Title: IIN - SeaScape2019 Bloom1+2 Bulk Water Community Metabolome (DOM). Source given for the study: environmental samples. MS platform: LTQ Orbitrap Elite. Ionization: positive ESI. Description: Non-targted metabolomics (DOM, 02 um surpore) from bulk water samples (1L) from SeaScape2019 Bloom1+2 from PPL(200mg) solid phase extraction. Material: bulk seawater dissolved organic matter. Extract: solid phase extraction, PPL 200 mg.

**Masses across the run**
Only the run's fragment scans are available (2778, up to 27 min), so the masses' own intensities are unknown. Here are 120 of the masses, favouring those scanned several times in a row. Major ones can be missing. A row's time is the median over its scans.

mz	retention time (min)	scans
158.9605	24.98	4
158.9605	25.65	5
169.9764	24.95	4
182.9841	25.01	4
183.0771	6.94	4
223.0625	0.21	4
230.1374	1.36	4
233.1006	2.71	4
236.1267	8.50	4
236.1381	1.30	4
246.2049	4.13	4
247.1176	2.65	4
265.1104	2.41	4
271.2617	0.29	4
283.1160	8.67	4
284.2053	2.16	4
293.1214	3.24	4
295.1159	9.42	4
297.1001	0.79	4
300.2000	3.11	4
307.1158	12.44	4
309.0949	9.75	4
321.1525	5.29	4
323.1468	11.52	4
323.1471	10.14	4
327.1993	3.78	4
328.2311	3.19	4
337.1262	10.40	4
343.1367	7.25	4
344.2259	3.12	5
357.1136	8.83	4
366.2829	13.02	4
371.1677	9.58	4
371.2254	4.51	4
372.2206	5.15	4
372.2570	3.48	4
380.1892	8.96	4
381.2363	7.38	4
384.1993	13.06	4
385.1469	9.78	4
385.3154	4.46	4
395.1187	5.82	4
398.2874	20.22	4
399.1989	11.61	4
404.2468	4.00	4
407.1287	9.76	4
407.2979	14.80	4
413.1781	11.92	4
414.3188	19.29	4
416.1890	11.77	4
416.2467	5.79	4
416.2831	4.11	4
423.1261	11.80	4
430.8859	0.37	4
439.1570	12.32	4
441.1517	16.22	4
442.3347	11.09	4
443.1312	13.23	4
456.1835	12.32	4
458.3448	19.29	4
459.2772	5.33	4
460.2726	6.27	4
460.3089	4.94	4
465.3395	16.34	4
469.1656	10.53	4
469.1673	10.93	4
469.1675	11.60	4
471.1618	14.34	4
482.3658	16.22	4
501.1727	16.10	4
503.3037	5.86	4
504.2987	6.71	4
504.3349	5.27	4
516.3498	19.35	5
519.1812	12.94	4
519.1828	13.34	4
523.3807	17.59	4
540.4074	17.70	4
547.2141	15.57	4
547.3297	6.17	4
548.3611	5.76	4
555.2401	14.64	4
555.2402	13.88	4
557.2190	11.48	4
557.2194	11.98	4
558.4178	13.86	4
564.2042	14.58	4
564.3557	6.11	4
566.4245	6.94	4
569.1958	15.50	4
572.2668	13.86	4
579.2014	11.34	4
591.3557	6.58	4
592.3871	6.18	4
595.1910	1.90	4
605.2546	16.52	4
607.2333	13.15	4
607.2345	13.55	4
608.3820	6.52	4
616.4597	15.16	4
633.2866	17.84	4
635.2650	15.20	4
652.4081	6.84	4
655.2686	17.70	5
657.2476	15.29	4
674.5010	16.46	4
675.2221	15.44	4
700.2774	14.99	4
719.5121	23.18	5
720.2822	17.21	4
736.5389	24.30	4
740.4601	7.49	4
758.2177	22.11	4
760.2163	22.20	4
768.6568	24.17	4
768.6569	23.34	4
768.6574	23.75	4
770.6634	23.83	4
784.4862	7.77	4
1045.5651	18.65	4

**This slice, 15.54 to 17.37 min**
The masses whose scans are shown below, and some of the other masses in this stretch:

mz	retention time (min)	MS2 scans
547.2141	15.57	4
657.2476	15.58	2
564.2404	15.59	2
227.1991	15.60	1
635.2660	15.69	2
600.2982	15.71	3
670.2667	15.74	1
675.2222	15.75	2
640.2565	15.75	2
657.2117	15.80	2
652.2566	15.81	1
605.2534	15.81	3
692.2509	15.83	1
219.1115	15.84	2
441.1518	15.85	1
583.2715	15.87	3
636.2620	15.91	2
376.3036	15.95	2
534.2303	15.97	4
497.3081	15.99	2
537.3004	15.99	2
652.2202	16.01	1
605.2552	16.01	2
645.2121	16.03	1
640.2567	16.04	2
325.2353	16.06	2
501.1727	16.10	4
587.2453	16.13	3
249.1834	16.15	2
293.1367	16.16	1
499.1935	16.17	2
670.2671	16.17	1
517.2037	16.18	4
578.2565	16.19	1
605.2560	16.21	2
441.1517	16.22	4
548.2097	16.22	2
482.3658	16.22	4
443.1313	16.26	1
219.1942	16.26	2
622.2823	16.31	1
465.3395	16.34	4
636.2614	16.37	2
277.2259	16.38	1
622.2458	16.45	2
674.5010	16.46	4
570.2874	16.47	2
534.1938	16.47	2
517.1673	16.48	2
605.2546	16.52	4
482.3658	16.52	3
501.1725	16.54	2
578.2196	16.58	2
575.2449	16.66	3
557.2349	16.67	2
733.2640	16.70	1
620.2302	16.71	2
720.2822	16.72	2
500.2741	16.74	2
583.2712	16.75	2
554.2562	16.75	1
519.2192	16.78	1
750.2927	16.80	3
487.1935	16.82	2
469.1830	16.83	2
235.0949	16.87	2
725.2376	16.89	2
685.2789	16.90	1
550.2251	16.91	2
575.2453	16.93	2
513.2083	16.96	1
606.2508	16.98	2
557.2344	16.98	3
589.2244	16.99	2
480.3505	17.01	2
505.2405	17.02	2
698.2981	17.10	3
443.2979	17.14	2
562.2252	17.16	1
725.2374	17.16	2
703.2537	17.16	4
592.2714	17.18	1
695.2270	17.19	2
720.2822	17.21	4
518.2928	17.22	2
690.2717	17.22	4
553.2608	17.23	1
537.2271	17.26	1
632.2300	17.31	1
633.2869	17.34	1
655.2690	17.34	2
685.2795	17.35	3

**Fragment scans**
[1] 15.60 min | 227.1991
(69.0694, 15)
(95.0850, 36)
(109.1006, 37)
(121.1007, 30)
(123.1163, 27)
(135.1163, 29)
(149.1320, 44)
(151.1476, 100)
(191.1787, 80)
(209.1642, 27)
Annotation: The ion is C14H27O2+.
Fragment ions:
191.1787 C14H23+ (2 H2O lost)
151.1476 C11H19+ (C3H8O2 lost)
149.1320 C11H17+
123.1163 C9H15+ (C5H12O2 lost)
121.1007 C9H13+
109.1006 C8H13+ (C6H14O2 lost)
95.0850 C7H11+ (C7H16O2 lost)
69.0694 C5H9+ (C9H18O2 lost)

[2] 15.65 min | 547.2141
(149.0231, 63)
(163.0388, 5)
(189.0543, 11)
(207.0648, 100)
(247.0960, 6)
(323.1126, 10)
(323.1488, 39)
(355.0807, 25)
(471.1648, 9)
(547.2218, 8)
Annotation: Best ion formula, uncertain: C28H35O11+.
Fragment ions:
547.2218 C28H35O11+ precursor
471.1648 C25H27O9+ (C3H8O2 lost)
355.0807 C19H15O7+ (C9H20O4 lost)
323.1488 C17H23O6+
323.1126 C16H19O7+
247.0960 C14H15O4+
207.0648 C11H11O4+
189.0543 C11H9O3+
163.0388 C9H7O3+
149.0231 C8H5O3+

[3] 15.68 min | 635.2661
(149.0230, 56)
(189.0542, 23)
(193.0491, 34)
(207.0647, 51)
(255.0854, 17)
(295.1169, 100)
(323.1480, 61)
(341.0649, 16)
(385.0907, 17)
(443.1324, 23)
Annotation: Formula candidates: C32H43O13+ 0.78. If right, neutral C32H42O13, [M+H]+. Under C32H43O13+: assigned product ions: 443.1324 C23H23O9+, 385.0907 C20H17O8+, 341.0649 C18H13O7+, 323.1480 C17H23O6+, 295.1169 C15H19O6+, 255.0854 C12H15O6+, 207.0647 C11H11O4+, 193.0491 C10H9O4+, 189.0542 C11H9O3+, 149.0230 C8H5O3+.

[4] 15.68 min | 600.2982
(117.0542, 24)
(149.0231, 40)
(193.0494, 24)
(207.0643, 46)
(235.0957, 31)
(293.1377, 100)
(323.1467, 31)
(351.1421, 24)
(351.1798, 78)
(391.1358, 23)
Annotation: Best ion formula, uncertain: C29H46NO12+.
Fragment ions:
351.1798 C19H27O6+
351.1421 C18H23O7+
323.1467 C17H23O6+
293.1377 C16H21O5+
235.0957 C13H15O4+
207.0643 C11H11O4+
193.0494 C10H9O4+
149.0231 C8H5O3+
117.0542 C5H9O3+

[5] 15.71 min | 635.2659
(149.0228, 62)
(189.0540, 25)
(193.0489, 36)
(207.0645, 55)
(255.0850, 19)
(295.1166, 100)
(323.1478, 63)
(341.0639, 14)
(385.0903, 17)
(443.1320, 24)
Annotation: Best ion formula, uncertain: C32H43O13+. Another ion of the same compound would help confirm this.
Fragment ions:
443.1320 C23H23O9+ (C9H20O4 lost)
385.0903 C20H17O8+
341.0639 C18H13O7+
323.1478 C17H23O6+
295.1166 C15H19O6+
255.0850 C12H15O6+
207.0645 C11H11O4+
193.0489 C10H9O4+
189.0540 C11H9O3+
149.0228 C8H5O3+

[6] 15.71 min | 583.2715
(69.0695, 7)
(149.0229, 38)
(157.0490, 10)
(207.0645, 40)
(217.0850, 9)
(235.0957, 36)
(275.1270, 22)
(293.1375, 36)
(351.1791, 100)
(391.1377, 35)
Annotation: C29H43O12+; most likely C29H42O12 as [M+H]+. No structure assigned. Another ion of the same compound would help confirm this.
Fragment ions:
391.1377 C20H23O8+ (C9H20O4 lost)
351.1791 C19H27O6+
293.1375 C16H21O5+
275.1270 C16H19O4+
235.0957 C13H15O4+
217.0850 C13H13O3+
207.0645 C11H11O4+
157.0490 C7H9O4+
149.0229 C8H5O3+
69.0695 C5H9+

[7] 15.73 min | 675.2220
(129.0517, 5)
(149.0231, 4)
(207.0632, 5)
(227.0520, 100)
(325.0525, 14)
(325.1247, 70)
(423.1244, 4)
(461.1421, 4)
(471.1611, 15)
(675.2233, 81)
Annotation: C31H40NaO15+; most likely C31H40O15 as [M+Na]+. No structure assigned.
Fragment ions:
675.2233 C31H40NaO15+ precursor
471.1611 C23H28NaO9+
423.1244 C18H24NaO10+
325.1247 C14H22NaO7+
325.0525 C12H14NaO9+
227.0520 C8H12NaO6+
129.0517 C4H10NaO3+

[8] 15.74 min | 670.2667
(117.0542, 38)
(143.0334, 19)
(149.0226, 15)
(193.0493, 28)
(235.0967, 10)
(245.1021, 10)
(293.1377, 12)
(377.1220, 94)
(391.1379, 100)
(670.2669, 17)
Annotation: Comes out with scan 7, and together they fit one molecule, C31H40O15, as [M+Na]+ there and [M+NH4]+ here. The ion is then C31H44NO15+.
Fragment ions:
670.2669 C31H44NO15+ precursor
391.1379 C20H23O8+
377.1220 C19H21O8+
293.1377 C16H21O5+
193.0493 C10H9O4+
149.0226 C8H5O3+
143.0334 C6H7O4+
117.0542 C5H9O3+

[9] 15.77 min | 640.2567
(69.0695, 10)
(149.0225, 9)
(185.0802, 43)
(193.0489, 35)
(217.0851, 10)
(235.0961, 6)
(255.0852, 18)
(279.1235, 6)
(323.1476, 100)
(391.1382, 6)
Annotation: C30H42NO14+; most likely C30H38O14 as [M+NH4]+. No structure assigned.
Fragment ions:
391.1382 C20H23O8+
323.1476 C17H23O6+
255.0852 C12H15O6+
235.0961 C13H15O4+
217.0851 C13H13O3+
193.0489 C10H9O4+
185.0802 C9H13O4+
149.0225 C8H5O3+
69.0695 C5H9+

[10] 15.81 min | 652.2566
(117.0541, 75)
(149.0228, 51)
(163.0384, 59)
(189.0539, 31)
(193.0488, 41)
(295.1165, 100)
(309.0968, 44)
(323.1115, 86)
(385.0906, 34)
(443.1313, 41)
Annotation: C31H42NO14+; most likely C31H38O14 as [M+NH4]+. No structure assigned.
Fragment ions:
443.1313 C23H23O9+
385.0906 C20H17O8+
323.1115 C16H19O7+
309.0968 C15H17O7+
295.1165 C15H19O6+
193.0488 C10H9O4+
189.0539 C11H9O3+
163.0384 C9H7O3+
149.0228 C8H5O3+
117.0541 C5H9O3+

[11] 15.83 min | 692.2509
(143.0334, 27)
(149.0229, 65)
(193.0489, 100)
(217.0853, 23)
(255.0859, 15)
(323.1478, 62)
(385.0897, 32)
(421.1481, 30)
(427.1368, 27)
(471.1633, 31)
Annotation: Formula candidates: C33H42NO15+ 0.71. If right, neutral C33H38O15, [M+NH4]+. Under C33H42NO15+: peaks explained: 471.1633 C25H27O9+, 427.1368 C23H23O8+, 421.1481 C21H25O9+, 385.0897 C20H17O8+, 323.1478 C17H23O6+, 255.0859 C12H15O6+, 217.0853 C13H13O3+, 193.0489 C10H9O4+, 149.0229 C8H5O3+, 143.0334 C6H7O4+.

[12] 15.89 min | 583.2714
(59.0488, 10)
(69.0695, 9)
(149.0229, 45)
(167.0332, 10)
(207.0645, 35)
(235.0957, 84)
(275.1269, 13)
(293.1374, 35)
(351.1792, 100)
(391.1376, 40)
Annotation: C29H43O12+; most likely C29H42O12 as [M+H]+. No structure assigned. Another ion of the same compound would help confirm this.
Fragment ions:
391.1376 C20H23O8+ (C9H20O4 lost)
351.1792 C19H27O6+
293.1374 C16H21O5+
275.1269 C16H19O4+
235.0957 C13H15O4+
207.0645 C11H11O4+
167.0332 C8H7O4+
149.0229 C8H5O3+
69.0695 C5H9+
59.0488 C3H7O+

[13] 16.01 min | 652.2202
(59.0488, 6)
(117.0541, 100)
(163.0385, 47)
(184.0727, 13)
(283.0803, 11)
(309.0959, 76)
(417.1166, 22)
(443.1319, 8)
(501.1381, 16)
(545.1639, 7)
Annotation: C30H38NO15+; most likely C30H34O15 as [M+NH4]+. No structure assigned.
Fragment ions:
545.1639 C27H29O12+ (C3H9NO3 lost)
501.1381 C25H25O11+ (C5H13NO4 lost)
443.1319 C23H23O9+
417.1166 C21H21O9+
309.0959 C15H17O7+
283.0803 C13H15O7+
163.0385 C9H7O3+
117.0541 C5H9O3+
59.0488 C3H7O+

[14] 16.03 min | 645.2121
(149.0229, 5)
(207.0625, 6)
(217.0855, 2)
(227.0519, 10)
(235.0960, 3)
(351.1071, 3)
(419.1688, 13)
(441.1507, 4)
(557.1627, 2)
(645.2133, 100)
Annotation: C30H38NaO14+; most likely C30H38O14 as [M+Na]+. No structure assigned.
Fragment ions:
645.2133 C30H38NaO14+ precursor
441.1507 C22H26NaO8+
419.1688 C22H27O8+
351.1071 C17H19O8+
235.0960 C13H15O4+
227.0519 C8H12NaO6+
217.0855 C13H13O3+
207.0625 C9H12NaO4+
149.0229 C8H5O3+

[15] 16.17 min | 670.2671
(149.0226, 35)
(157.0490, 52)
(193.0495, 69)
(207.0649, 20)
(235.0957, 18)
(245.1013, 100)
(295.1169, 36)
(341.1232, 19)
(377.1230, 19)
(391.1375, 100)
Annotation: Low-mass fragments fit 157.0490 C7H9O4+.

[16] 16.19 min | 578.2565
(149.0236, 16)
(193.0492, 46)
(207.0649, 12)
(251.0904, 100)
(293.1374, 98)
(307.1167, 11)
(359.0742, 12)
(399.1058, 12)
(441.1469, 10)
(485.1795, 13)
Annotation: C29H40NO11+; most likely C29H36O11 as [M+NH4]+. No structure assigned.
Fragment ions:
485.1795 C26H29O9+
359.0742 C18H15O8+
307.1167 C16H19O6+
293.1374 C16H21O5+
251.0904 C13H15O5+
207.0649 C11H11O4+
193.0492 C10H9O4+
149.0236 C8H5O3+

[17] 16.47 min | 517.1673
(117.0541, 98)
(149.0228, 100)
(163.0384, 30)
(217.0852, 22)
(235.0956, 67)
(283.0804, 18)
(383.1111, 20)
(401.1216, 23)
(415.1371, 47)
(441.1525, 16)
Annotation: C26H29O11+; most likely C26H28O11 as [M+H]+. No structure assigned.
Fragment ions:
441.1525 C24H25O8+ (C2H4O3 lost)
415.1371 C22H23O8+ (C4H6O3 lost)
401.1216 C21H21O8+ (C5H8O3 lost)
383.1111 C21H19O7+ (C5H10O4 lost)
283.0804 C13H15O7+
235.0956 C13H15O4+
217.0852 C13H13O3+
163.0384 C9H7O3+
149.0228 C8H5O3+
117.0541 C5H9O3+

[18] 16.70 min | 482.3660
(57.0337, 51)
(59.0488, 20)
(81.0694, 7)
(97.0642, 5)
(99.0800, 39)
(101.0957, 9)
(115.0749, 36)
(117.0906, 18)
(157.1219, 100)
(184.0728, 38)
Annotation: Formula candidates: C24H52NO8+ 0.69. If right, neutral C24H48O8, [M+NH4]+. Under C24H52NO8+: fragment formulas: 157.1219 C9H17O2+, 117.0906 C6H13O2+, 115.0749 C6H11O2+, 101.0957 C6H13O+, 99.0800 C6H11O+, 97.0642 C6H9O+, 81.0694 C6H9+, 59.0488 C3H7O+, 57.0337 C3H5O+.

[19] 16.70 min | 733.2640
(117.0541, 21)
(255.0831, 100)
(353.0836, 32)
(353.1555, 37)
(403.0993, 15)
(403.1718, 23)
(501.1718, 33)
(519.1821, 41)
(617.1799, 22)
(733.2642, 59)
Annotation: C34H46NaO16+; most likely C34H46O16 as [M+Na]+. No structure assigned. Likely class: Carboxylic acids and derivatives.
Fragment ions:
733.2642 C34H46NaO16+ precursor
617.1799 C28H34NaO14+ (C6H12O2 lost)
403.1718 C20H28NaO7+
353.1555 C16H26NaO7+
353.0836 C14H18NaO9+
255.0831 C10H16NaO6+
117.0541 C5H9O3+

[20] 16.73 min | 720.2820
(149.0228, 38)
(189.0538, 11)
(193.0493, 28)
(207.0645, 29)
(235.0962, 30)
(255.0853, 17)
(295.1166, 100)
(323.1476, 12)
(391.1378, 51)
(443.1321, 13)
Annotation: C35H46NO15+; most likely C35H42O15 as [M+NH4]+. No structure assigned.
Fragment ions:
443.1321 C23H23O9+
391.1378 C20H23O8+
323.1476 C17H23O6+
295.1166 C15H19O6+
255.0853 C12H15O6+
235.0962 C13H15O4+
207.0645 C11H11O4+
193.0493 C10H9O4+
189.0538 C11H9O3+
149.0228 C8H5O3+

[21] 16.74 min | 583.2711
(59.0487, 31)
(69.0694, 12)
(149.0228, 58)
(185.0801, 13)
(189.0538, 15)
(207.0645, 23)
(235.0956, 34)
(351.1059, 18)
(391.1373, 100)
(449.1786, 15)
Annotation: Best ion formula, uncertain: C29H43O12+.
Fragment ions:
449.1786 C23H29O9+ (C6H14O3 lost)
391.1373 C20H23O8+ (C9H20O4 lost)
351.1059 C17H19O8+
235.0956 C13H15O4+
207.0645 C11H11O4+
189.0538 C11H9O3+
185.0801 C9H13O4+
149.0228 C8H5O3+
69.0694 C5H9+
59.0487 C3H7O+

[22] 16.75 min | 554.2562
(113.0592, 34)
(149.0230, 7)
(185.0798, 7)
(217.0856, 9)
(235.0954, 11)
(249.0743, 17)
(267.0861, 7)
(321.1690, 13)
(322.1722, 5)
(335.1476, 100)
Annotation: C27H40NO11+; most likely C27H36O11 as [M+NH4]+. No structure assigned.
Fragment ions:
335.1476 C18H23O6+
321.1690 C18H25O5+
267.0861 C13H15O6+
249.0743 C13H13O5+
235.0954 C13H15O4+
217.0856 C13H13O3+
185.0798 C9H13O4+
149.0230 C8H5O3+
113.0592 C6H9O2+

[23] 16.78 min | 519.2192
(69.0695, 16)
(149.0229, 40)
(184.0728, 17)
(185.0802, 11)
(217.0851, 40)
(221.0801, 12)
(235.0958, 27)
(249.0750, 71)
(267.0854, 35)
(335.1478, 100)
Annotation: Elutes with scan 22, and together they fit one molecule, C27H36O11, as [M+NH4]+ there and [M+H-H2O]+ here. From this scan alone: Formula candidates: C27H35O10+ 0.86. Under C27H35O10+: assigned ions: 335.1478 C18H23O6+, 267.0854 C13H15O6+, 249.0750 C13H13O5+, 235.0958 C13H15O4+, 221.0801 C12H13O4+, 217.0851 C13H13O3+, 185.0802 C9H13O4+, 149.0229 C8H5O3+, 69.0695 C5H9+.

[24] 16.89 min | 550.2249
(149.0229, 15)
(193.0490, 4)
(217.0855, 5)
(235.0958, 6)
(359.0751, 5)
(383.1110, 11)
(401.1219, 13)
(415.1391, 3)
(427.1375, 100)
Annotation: C27H36NO11+; most likely C27H32O11 as [M+NH4]+. No structure assigned. Much of the strong signal is not assigned to this ion.

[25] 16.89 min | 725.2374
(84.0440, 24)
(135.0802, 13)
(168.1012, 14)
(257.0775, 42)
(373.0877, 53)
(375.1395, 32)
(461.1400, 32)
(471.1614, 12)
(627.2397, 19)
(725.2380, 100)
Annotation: C35H42NaO15+; most likely C35H42O15 as [M+Na]+. No structure assigned.
Fragment ions:
725.2380 C35H42NaO15+ precursor
461.1400 C21H26NaO10+
375.1395 C18H24NaO7+
373.0877 C17H18NaO8+
257.0775 C13H14NaO4+
135.0802 C9H11O+

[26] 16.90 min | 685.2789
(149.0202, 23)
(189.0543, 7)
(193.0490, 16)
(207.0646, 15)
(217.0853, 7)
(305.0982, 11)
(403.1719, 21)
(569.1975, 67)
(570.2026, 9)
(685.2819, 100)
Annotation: C34H46NaO13+; most likely C34H46O13 as [M+Na]+. No structure assigned.
Fragment ions:
685.2819 C34H46NaO13+ precursor
569.1975 C28H34NaO11+ (C6H12O2 lost)
403.1719 C20H28NaO7+
305.0982 C14H18NaO6+
217.0853 C13H13O3+
207.0646 C11H11O4+
193.0490 C10H9O4+
189.0543 C11H9O3+
149.0202 C6H6NaO3+

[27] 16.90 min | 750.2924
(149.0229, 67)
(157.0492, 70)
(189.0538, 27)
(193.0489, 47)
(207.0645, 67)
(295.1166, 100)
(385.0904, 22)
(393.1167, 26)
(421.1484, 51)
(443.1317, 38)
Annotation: Formula candidates: C36H48NO16+ 0.66. If right, neutral C36H44O16, [M+NH4]+. Under C36H48NO16+: fragments: 443.1317 C23H23O9+, 421.1484 C21H25O9+, 393.1167 C19H21O9+, 385.0904 C20H17O8+, 295.1166 C15H19O6+, 207.0645 C11H11O4+, 193.0489 C10H9O4+, 189.0538 C11H9O3+, 157.0492 C7H9O4+, 149.0229 C8H5O3+.

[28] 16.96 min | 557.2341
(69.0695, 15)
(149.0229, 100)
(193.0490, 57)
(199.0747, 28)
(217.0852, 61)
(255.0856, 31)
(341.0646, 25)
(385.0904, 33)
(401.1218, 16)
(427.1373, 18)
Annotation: Best ion formula, uncertain: C30H37O10+.
Fragment ions:
427.1373 C23H23O8+ (C7H14O2 lost)
401.1218 C21H21O8+ (C9H16O2 lost)
385.0904 C20H17O8+ (C10H20O2 lost)
341.0646 C18H13O7+
255.0856 C12H15O6+
217.0852 C13H13O3+
199.0747 C13H11O2+
193.0490 C10H9O4+
149.0229 C8H5O3+
69.0695 C5H9+

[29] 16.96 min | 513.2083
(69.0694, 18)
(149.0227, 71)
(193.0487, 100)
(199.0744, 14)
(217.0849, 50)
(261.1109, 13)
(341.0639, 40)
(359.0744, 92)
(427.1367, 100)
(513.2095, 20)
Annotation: Best ion formula, uncertain: C28H33O9+.
Fragment ions:
513.2095 C28H33O9+ precursor
427.1367 C23H23O8+ (C5H10O lost)
359.0744 C18H15O8+ (C10H18O lost)
341.0639 C18H13O7+ (C10H20O2 lost)
261.1109 C15H17O4+
217.0849 C13H13O3+
199.0744 C13H11O2+
193.0487 C10H9O4+
149.0227 C8H5O3+
69.0694 C5H9+

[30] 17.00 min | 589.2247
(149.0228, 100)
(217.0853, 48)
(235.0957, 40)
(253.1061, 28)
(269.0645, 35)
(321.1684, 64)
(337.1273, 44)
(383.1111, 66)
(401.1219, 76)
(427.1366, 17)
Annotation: C30H37O12+; most likely C30H36O12 as [M+H]+. No structure assigned.
Fragment ions:
427.1366 C23H23O8+ (C7H14O4 lost)
401.1219 C21H21O8+ (C9H16O4 lost)
383.1111 C21H19O7+
337.1273 C17H21O7+
321.1684 C18H25O5+
269.0645 C12H13O7+
253.1061 C13H17O5+
235.0957 C13H15O4+
217.0853 C13H13O3+
149.0228 C8H5O3+

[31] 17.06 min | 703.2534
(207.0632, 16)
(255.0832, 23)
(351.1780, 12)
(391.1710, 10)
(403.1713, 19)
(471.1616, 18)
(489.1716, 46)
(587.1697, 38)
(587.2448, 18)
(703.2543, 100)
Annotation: C33H44NaO15+; most likely C33H44O15 as [M+Na]+. No structure assigned.
Fragment ions:
703.2543 C33H44NaO15+ precursor
587.1697 C27H32NaO13+ (C6H12O2 lost)
489.1716 C23H30NaO10+
403.1713 C20H28NaO7+
391.1710 C19H28NaO7+
351.1780 C19H27O6+
255.0832 C10H16NaO6+

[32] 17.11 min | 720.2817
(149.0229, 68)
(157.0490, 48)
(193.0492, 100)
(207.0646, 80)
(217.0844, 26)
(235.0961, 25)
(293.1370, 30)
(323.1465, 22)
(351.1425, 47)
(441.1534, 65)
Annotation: C35H46NO15+; most likely C35H42O15 as [M+NH4]+. No structure assigned.
Fragment ions:
441.1534 C24H25O8+
351.1425 C18H23O7+
323.1465 C17H23O6+
293.1370 C16H21O5+
235.0961 C13H15O4+
217.0844 C13H13O3+
207.0646 C11H11O4+
193.0492 C10H9O4+
157.0490 C7H9O4+
149.0229 C8H5O3+

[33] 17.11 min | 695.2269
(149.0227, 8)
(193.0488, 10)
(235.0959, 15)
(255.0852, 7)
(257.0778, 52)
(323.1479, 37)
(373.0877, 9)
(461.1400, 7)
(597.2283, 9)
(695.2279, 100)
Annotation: C34H40NaO14+; most likely C34H40O14 as [M+Na]+. No structure assigned.
Fragment ions:
695.2279 C34H40NaO14+ precursor
461.1400 C21H26NaO10+
373.0877 C17H18NaO8+
323.1479 C17H23O6+
257.0778 C13H14NaO4+
255.0852 C12H15O6+
235.0959 C13H15O4+
193.0488 C10H9O4+
149.0227 C8H5O3+

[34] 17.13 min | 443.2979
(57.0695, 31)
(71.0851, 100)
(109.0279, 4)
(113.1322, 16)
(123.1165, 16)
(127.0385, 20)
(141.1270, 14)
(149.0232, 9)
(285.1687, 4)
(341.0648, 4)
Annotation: Best ion formula, uncertain: C24H43O7+.
Fragment ions:
285.1687 C15H25O5+ (C9H18O2 lost)
149.0232 C8H5O3+
141.1270 C9H17O+
127.0385 C6H7O3+
123.1165 C9H15+
113.1322 C8H17+
109.0279 C6H5O2+
71.0851 C5H11+
57.0695 C4H9+

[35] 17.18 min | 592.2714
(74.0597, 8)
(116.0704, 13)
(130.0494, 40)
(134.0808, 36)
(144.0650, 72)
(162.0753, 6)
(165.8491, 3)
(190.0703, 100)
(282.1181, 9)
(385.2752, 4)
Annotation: Formula candidates: C30H42NO11+ 0.67. Under C30H42NO11+: fragment formulas: 282.1181 C10H20NO8+, 190.0703 C7H12NO5+, 162.0753 C6H12NO4+.

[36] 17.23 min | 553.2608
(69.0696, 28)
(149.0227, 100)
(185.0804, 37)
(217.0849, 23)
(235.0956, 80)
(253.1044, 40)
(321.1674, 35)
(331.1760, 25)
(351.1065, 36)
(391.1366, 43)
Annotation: Best ion formula, uncertain: C28H41O11+.
Fragment ions:
391.1366 C20H23O8+ (C8H18O3 lost)
351.1065 C17H19O8+
321.1674 C18H25O5+
235.0956 C13H15O4+
217.0849 C13H13O3+
185.0804 C9H13O4+
149.0227 C8H5O3+
69.0696 C5H9+

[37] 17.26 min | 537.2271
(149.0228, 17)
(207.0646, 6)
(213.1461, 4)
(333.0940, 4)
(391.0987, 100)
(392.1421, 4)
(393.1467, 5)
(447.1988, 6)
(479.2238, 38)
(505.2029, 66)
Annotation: Best ion formula, uncertain: C25H38NaO11+.
Fragment ions:
505.2029 C24H34NaO10+ (CH4O lost)
391.0987 C17H20NaO9+ (C8H18O2 lost)
333.0940 C15H18NaO7+
213.1461 C10H22NaO3+
207.0646 C11H11O4+
149.0228 C8H5O3+

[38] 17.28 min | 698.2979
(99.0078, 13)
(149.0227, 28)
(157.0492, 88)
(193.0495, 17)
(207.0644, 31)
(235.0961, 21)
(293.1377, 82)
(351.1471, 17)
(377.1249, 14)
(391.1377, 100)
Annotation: This mass peaks at the same time as that of scan 31, and together they fit one molecule, C33H44O15, as [M+Na]+ there and [M+NH4]+ here. The ion is then C33H48NO15+.
Fragment ions:
391.1377 C20H23O8+
377.1249 C22H19NO5+•
293.1377 C16H21O5+
235.0961 C13H15O4+
207.0644 C11H11O4+
193.0495 C10H9O4+
157.0492 C7H9O4+
149.0227 C8H5O3+
99.0078 C4H3O3+

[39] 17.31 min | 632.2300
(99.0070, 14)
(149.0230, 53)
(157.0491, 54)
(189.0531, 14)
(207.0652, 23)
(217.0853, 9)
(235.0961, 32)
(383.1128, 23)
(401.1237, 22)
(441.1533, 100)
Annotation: Low-mass fragments fit 157.0491 C7H9O4+, 99.0070 C4H3O3+.

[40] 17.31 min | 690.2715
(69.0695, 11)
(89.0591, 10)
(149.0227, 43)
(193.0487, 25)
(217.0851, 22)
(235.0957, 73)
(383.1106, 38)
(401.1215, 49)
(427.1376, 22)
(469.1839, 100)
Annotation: Appears at about the same time as scan 33, and together they fit one molecule, C34H40O14, as [M+Na]+ there and [M+NH4]+ here. Without that clue: Formula candidates: C34H44NO14+ 0.52. If right, neutral C34H40O14, [M+NH4]+. Under C34H44NO14+: assigned product ions: 469.1839 C26H29O8+, 427.1376 C23H23O8+, 401.1215 C21H21O8+, 383.1106 C21H19O7+, 235.0957 C13H15O4+, 217.0851 C13H13O3+, 193.0487 C10H9O4+, 149.0227 C8H5O3+, 89.0591 C4H9O2+, 69.0695 C5H9+.

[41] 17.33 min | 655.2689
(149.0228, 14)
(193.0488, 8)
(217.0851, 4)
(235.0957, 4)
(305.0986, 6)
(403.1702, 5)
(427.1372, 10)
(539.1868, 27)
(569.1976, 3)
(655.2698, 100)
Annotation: Best ion formula, uncertain: C33H44NaO12+.
Fragment ions:
655.2698 C33H44NaO12+ precursor
539.1868 C27H32NaO10+ (C6H12O2 lost)
427.1372 C23H23O8+
403.1702 C20H28NaO7+
305.0986 C14H18NaO6+
235.0957 C13H15O4+
217.0851 C13H13O3+
193.0488 C10H9O4+
149.0228 C8H5O3+

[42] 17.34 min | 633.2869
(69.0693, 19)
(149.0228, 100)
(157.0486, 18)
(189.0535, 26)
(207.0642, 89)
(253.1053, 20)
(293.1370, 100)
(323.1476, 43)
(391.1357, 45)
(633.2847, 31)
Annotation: Best ion formula, uncertain: C33H45O12+.
Fragment ions:
633.2847 C33H45O12+ precursor
391.1357 C20H23O8+
323.1476 C17H23O6+
293.1370 C16H21O5+
253.1053 C13H17O5+
207.0642 C11H11O4+
189.0535 C11H9O3+
157.0486 C7H9O4+
149.0228 C8H5O3+
69.0693 C5H9+

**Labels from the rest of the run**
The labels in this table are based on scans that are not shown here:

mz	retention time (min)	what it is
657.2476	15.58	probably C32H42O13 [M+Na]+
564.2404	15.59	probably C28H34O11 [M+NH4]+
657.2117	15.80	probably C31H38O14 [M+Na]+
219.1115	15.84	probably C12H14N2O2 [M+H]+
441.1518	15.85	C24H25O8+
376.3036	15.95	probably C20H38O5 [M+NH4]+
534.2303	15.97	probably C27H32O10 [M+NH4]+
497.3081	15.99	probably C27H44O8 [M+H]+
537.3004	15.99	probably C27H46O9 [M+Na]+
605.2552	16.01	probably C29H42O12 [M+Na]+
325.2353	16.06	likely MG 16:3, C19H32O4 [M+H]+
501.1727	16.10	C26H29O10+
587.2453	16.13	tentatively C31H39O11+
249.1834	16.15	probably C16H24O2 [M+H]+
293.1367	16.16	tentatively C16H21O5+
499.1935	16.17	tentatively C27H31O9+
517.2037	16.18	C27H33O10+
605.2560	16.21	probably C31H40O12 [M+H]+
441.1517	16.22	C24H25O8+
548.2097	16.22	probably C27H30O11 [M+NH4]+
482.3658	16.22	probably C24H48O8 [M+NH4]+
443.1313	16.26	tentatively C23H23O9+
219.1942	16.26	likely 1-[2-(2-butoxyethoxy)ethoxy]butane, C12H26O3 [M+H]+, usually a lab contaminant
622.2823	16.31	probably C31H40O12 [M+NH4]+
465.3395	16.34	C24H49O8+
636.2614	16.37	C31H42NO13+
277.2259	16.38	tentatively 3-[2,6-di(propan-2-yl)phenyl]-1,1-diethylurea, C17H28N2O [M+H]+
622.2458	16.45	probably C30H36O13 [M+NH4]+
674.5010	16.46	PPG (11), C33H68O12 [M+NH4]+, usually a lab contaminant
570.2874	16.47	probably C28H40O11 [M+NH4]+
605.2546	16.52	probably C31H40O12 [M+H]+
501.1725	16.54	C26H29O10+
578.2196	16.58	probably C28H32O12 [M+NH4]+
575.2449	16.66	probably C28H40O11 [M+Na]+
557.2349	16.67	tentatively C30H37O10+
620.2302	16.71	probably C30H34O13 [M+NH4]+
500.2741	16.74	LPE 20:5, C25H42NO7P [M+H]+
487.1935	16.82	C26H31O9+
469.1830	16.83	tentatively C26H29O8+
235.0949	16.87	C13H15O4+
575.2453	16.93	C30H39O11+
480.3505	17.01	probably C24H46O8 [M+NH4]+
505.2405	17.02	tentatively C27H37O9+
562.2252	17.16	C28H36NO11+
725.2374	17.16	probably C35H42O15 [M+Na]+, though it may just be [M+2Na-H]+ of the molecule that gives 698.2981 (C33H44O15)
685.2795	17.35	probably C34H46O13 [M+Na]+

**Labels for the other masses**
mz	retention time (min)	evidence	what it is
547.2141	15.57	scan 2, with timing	probably [M+H]+ of the molecule that gives 564.2404 (C28H34O11)
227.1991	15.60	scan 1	C14H27O2+
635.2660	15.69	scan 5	tentatively C32H43O13+
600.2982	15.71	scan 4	tentatively C29H46NO12+
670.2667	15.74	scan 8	probably C31H40O15 [M+NH4]+
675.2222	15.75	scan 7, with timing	probably [M+Na]+ of the molecule that gives 670.2667 (C31H40O15)
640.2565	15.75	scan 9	probably C30H38O14 [M+NH4]+
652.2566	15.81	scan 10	probably C31H38O14 [M+NH4]+
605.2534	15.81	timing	probably [M+Na]+ of the molecule that gives 583.2715 (C29H42O12)
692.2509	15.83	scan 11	unassigned
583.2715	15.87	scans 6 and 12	probably C29H42O12 [M+H]+
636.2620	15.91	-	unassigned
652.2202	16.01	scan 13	probably C30H34O15 [M+NH4]+
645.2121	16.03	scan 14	probably C30H38O14 [M+Na]+
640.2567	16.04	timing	probably [M+NH4]+ of the molecule that gives 645.2121 (C30H38O14)
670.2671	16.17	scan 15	unassigned
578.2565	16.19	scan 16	probably C29H36O11 [M+NH4]+
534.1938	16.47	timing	probably [M+NH4]+ of the molecule that gives 517.1673 (C26H28O11)
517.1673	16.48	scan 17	probably C26H28O11 [M+H]+
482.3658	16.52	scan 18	unassigned
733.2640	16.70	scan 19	probably C34H46O16 [M+Na]+
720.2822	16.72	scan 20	probably C35H42O15 [M+NH4]+
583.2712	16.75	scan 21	tentatively C29H43O12+
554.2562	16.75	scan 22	probably C27H36O11 [M+NH4]+
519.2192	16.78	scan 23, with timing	probably [M+H-H2O]+ of the molecule that gives 554.2562 (C27H36O11)
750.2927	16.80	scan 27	unassigned
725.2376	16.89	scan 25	probably C35H42O15 [M+Na]+
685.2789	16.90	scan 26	probably C34H46O13 [M+Na]+
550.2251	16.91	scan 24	probably C27H32O11 [M+NH4]+ (the spectrum may be mixed)
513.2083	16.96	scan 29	tentatively C28H33O9+
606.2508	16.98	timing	probably [M+NH4]+ of the molecule that gives 589.2244 (C30H36O12)
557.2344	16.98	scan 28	tentatively C30H37O10+
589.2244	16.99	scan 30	probably C30H36O12 [M+H]+
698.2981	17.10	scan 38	probably C33H44O15 [M+NH4]+
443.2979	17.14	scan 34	tentatively C24H43O7+
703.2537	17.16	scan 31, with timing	probably [M+Na]+ of the molecule that gives 698.2981 (C33H44O15)
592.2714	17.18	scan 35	unassigned
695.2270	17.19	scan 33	probably C34H40O14 [M+Na]+
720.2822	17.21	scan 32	probably C35H42O15 [M+NH4]+
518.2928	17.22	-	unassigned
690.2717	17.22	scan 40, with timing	probably [M+NH4]+ of the molecule that gives 695.2270 (C34H40O14)
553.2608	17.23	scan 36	tentatively C28H41O11+
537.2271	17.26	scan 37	tentatively C25H38NaO11+
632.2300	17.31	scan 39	unassigned
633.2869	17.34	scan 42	tentatively C33H45O12+
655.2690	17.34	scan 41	tentatively C33H44NaO12+

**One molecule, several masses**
- At 15.59 min, 2 masses probably come from one molecule, C28H34O11: 564.2404 [M+NH4]+ and 547.2141 [M+H]+.
- At 15.74 min, 2 masses probably come from one molecule, C31H40O15: 670.2667 [M+NH4]+ and 675.2222 [M+Na]+.
- At 15.87 min, 2 masses probably come from one molecule, C29H42O12: 583.2715 [M+H]+ and 605.2534 [M+Na]+.
- At 16.03 min, 2 masses probably come from one molecule, C30H38O14: 645.2121 [M+Na]+ and 640.2567 [M+NH4]+.
- At 16.48 min, 2 masses probably come from one molecule, C26H28O11: 517.1673 [M+H]+ and 534.1938 [M+NH4]+.
- At 16.75 min, 2 masses probably come from one molecule, C27H36O11: 554.2562 [M+NH4]+ and 519.2192 [M+H-H2O]+.
- At 16.99 min, 2 masses probably come from one molecule, C30H36O12: 589.2244 [M+H]+ and 606.2508 [M+NH4]+.
- At 17.10 min, 2 masses probably come from one molecule, C33H44O15: 698.2981 [M+NH4]+ and 703.2537 [M+Na]+.
- At 17.19 min, 2 masses probably come from one molecule, C34H40O14: 695.2270 [M+Na]+ and 690.2717 [M+NH4]+.